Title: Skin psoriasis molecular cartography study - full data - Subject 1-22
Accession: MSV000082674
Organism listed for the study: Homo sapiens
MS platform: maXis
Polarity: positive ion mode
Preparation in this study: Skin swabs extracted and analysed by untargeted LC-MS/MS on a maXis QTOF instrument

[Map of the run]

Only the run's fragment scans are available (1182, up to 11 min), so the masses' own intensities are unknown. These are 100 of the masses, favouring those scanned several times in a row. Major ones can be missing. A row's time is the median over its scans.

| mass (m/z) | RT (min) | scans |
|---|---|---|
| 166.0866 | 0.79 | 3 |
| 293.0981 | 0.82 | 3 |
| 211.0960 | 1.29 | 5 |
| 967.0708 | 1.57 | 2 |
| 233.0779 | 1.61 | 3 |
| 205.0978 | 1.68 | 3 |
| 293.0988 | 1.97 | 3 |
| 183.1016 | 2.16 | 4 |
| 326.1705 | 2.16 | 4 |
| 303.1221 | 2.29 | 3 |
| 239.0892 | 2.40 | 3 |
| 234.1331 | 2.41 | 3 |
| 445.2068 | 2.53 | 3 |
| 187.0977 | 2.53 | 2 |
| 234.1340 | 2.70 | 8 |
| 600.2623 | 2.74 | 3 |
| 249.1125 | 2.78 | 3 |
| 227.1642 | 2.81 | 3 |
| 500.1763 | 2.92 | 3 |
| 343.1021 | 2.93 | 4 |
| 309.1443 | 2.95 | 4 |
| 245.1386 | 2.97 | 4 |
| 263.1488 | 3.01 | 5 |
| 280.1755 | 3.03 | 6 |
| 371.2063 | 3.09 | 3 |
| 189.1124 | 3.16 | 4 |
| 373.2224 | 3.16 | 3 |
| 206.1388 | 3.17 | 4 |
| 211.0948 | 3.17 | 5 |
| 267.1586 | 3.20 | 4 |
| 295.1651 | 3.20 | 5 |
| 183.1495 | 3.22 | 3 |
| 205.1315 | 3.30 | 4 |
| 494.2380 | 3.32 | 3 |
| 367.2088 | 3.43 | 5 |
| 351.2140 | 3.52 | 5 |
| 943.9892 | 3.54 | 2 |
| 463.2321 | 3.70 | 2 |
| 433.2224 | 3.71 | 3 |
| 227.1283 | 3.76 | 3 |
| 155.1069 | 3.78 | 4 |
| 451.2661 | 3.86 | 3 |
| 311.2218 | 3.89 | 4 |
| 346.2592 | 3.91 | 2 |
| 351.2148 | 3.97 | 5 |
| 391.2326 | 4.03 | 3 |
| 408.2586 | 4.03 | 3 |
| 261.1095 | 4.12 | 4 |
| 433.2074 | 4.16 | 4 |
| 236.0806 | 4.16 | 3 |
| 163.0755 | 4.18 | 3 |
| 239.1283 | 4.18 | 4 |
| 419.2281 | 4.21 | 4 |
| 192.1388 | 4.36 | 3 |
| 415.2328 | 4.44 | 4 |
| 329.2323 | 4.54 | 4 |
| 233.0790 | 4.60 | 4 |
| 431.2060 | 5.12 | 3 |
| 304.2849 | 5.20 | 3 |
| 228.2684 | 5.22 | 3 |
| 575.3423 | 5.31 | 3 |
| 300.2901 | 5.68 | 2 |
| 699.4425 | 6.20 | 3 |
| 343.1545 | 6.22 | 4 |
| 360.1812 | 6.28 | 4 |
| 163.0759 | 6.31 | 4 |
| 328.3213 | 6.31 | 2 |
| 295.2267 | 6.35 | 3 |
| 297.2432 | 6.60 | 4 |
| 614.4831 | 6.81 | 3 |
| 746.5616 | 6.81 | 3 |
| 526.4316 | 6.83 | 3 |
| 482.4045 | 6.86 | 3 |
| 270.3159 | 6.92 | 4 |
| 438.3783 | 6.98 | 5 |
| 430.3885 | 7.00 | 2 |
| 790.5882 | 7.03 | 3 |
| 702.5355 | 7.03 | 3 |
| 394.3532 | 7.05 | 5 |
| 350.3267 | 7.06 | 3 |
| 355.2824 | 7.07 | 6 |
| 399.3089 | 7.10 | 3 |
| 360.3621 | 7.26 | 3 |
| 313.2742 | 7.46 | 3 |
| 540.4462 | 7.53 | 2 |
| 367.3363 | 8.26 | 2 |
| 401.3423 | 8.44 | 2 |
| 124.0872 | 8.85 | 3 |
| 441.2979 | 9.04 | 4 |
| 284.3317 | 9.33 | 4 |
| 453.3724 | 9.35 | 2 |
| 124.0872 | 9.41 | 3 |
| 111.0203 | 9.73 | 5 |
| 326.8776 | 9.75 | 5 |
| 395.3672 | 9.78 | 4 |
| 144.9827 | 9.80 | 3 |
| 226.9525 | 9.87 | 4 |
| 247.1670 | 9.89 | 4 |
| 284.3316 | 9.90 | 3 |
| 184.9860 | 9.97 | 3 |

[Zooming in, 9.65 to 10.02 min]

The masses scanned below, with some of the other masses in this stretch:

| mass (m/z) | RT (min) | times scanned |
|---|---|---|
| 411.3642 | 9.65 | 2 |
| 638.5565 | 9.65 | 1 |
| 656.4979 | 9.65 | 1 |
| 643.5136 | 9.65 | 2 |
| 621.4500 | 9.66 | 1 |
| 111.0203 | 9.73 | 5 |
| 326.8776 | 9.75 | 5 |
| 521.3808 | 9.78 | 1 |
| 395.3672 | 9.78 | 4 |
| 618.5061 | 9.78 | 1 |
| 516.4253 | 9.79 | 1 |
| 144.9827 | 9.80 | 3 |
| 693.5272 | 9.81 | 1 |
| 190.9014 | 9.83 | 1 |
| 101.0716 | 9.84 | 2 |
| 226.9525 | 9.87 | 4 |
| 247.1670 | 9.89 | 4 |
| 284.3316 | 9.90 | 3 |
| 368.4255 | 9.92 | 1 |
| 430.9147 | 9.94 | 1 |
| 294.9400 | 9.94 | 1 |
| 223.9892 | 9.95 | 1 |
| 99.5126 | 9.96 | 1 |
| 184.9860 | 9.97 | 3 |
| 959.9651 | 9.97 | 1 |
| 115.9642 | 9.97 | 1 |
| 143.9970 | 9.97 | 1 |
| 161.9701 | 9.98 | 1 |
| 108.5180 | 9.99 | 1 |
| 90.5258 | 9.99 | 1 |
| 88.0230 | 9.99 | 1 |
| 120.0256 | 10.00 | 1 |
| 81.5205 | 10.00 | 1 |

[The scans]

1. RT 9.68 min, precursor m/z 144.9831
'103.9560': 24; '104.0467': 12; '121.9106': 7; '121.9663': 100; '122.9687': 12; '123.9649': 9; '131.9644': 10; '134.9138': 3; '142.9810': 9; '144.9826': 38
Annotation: Ion formula probably C5H2N2NaS+. A better scan would help confirm this. Some main peaks are unassigned, so the spectrum may be mixed.

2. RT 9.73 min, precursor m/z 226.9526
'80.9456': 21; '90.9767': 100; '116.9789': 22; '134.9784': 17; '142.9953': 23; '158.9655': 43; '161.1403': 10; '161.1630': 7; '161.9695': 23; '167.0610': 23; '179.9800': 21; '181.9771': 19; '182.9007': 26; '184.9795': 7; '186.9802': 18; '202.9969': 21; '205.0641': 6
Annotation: Likely salt cluster ion. A better scan would help confirm this.

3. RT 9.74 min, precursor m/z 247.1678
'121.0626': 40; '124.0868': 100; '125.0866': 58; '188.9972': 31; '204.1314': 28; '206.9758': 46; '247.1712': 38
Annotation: Ion formula probably C12H19N6+. A better scan would help confirm this.

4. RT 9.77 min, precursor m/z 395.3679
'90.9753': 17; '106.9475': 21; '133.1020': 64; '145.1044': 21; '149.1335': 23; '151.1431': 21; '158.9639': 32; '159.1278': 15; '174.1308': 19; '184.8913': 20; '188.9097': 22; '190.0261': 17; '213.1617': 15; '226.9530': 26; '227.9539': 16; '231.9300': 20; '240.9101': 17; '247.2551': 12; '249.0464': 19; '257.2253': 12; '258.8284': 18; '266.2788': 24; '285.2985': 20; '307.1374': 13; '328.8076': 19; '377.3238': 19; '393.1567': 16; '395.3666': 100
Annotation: By mass alone: 149.1335 C11H17+, 133.1020 C10H13+. No formula scored well. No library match.

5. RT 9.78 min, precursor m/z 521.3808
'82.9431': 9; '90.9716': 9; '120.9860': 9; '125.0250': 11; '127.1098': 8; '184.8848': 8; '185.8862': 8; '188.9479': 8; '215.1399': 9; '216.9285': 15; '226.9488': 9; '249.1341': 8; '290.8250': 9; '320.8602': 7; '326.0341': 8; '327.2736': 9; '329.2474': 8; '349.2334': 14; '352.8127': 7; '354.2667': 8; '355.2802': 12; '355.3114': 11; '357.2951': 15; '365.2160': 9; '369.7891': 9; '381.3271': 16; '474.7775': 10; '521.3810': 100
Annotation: Ion formula probably C29H54NaO6+. Another ion of the same compound would help confirm this.

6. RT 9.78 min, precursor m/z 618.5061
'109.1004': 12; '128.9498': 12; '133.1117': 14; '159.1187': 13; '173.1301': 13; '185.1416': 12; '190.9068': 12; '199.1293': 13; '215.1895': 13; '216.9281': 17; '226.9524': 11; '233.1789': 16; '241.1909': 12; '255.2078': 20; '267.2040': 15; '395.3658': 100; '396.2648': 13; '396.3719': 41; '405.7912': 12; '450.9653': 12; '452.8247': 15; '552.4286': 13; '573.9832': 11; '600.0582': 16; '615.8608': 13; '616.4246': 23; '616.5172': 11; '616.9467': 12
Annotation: Composition C38H68NO5+; not identified further. A better scan would help confirm this. Some main peaks are unassigned, so the spectrum may be mixed.

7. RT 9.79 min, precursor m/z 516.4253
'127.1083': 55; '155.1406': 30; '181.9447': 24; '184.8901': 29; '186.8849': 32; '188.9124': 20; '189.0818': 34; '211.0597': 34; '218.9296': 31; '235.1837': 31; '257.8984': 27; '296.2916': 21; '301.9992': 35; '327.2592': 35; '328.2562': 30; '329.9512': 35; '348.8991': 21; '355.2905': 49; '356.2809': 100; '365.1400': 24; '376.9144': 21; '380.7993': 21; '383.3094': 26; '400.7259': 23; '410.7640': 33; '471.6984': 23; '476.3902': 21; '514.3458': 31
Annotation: Ion formula probably C29H58NO6+. Some main peaks are unassigned, so the spectrum may be mixed.

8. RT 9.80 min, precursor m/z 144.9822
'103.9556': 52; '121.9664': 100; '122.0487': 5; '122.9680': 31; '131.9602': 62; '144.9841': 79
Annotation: Likely inorganic or metal-containing ion.

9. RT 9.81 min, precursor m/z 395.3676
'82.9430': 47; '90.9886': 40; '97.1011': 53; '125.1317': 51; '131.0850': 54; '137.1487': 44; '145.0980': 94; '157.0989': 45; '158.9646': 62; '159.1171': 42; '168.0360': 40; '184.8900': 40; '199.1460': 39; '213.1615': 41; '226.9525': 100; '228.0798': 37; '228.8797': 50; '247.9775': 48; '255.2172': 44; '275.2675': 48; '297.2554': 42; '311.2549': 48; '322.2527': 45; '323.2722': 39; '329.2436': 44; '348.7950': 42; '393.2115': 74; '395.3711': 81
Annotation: By mass alone: 159.1171 C12H15+, 131.0850 C10H11+, 125.1317 C9H17+, 97.1011 C7H13+. No formula scored well. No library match.

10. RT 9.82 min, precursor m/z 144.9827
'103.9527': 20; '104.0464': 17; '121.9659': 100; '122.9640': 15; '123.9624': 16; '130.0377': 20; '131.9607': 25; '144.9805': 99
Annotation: Likely inorganic or metal-containing ion.

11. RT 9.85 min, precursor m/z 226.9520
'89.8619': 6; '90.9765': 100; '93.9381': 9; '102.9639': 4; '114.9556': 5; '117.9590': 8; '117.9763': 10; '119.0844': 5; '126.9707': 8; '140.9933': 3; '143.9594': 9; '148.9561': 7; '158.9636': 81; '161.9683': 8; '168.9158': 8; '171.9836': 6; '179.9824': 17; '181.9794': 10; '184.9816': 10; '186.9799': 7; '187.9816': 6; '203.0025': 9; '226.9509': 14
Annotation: Likely salt cluster ion.

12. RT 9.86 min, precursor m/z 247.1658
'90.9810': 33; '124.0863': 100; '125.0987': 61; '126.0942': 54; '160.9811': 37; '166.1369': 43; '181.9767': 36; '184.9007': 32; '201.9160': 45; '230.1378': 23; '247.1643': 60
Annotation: Composition C12H19N6+; not identified further. A better scan would help confirm this. Some main peaks are unassigned, so the spectrum may be mixed.

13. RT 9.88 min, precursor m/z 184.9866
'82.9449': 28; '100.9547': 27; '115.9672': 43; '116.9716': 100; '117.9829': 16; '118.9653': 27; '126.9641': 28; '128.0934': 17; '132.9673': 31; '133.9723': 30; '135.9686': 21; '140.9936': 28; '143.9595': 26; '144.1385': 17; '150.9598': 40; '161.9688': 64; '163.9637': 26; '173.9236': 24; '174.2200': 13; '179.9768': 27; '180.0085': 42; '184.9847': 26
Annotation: Likely inorganic or metal-containing ion. A better scan would help confirm this.

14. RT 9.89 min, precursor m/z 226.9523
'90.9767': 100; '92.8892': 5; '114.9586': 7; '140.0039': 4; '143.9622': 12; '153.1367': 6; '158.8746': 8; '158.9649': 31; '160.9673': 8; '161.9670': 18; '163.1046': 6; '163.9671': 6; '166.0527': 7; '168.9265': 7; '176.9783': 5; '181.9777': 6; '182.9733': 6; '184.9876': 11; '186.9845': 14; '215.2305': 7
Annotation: Likely salt cluster ion. A better scan would help confirm this.

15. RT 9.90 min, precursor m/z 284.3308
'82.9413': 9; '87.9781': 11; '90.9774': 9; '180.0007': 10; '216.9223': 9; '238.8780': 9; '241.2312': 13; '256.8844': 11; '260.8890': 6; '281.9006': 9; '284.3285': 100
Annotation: Ion formula probably C19H42N+.

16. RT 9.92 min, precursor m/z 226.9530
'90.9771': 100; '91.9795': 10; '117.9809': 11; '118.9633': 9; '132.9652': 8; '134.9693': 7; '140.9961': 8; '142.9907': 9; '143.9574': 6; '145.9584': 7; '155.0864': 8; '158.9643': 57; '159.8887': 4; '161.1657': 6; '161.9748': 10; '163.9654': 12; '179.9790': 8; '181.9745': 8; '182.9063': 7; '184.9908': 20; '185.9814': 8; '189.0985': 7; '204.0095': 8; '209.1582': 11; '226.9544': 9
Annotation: Likely salt cluster ion. A better scan would help confirm this.

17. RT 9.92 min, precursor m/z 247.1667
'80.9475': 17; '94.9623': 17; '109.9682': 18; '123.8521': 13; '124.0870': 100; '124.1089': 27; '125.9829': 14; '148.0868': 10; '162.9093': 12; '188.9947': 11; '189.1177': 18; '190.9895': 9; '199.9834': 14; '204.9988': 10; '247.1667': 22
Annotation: Composition C12H19N6+; not identified further. A better scan would help confirm this. Some main peaks are unassigned, so the spectrum may be mixed.

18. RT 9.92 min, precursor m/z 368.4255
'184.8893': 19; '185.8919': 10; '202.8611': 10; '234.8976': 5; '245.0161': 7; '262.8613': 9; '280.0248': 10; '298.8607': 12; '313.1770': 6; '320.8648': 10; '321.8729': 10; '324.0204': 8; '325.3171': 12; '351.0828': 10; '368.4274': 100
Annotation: Ion formula probably C25H54N+. A better scan would help confirm this.

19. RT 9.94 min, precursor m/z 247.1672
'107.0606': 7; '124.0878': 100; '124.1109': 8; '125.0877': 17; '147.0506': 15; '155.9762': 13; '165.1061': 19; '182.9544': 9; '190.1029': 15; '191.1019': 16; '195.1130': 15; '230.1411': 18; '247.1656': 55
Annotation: Ion formula probably C12H19N6+. A better scan would help confirm this.
Peak formulas, by exact mass:
107.0606 C6H7N2+
124.0878 C6H10N3+
124.1109 C8H14N+
230.1411 C12H16N5+ (loss of NH3)
247.1656 precursor

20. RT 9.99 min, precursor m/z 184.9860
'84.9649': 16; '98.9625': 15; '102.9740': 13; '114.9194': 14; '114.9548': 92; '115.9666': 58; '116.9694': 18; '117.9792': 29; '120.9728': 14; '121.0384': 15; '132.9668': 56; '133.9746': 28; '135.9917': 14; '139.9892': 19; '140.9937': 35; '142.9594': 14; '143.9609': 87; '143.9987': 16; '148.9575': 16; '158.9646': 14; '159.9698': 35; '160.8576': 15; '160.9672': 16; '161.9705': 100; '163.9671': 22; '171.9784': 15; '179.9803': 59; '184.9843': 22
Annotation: Likely inorganic or metal-containing ion. A better scan would help confirm this.

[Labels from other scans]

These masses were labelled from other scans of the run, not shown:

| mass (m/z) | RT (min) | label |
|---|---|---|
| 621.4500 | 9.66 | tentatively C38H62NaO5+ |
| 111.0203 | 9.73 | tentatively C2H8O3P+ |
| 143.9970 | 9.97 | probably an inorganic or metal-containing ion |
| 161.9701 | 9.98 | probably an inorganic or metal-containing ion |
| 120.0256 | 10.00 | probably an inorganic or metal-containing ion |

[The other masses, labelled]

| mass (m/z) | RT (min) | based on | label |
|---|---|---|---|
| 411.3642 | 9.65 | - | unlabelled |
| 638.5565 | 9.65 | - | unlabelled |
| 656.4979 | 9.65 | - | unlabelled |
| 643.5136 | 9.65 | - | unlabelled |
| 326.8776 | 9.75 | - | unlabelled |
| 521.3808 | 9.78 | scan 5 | tentatively C29H54NaO6+ |
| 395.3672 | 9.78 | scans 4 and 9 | unlabelled |
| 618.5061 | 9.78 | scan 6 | probably C38H68NO5+ (the spectrum may be mixed) |
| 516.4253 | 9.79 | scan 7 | tentatively C29H58NO6+ (the spectrum may be mixed) |
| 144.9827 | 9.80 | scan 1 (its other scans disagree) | tentatively C5H2N2NaS+ (the spectrum may be mixed) |
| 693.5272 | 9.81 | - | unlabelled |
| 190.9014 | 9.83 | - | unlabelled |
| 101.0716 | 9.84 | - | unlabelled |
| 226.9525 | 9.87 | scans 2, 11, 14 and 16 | probably a salt cluster ion |
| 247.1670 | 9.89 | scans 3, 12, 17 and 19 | tentatively C12H19N6+ |
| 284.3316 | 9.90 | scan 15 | tentatively C19H42N+ |
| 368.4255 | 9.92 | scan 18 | tentatively C25H54N+ |
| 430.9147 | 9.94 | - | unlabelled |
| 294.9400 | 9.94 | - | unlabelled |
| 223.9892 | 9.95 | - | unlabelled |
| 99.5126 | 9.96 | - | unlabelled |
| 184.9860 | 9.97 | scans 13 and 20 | probably an inorganic or metal-containing ion |
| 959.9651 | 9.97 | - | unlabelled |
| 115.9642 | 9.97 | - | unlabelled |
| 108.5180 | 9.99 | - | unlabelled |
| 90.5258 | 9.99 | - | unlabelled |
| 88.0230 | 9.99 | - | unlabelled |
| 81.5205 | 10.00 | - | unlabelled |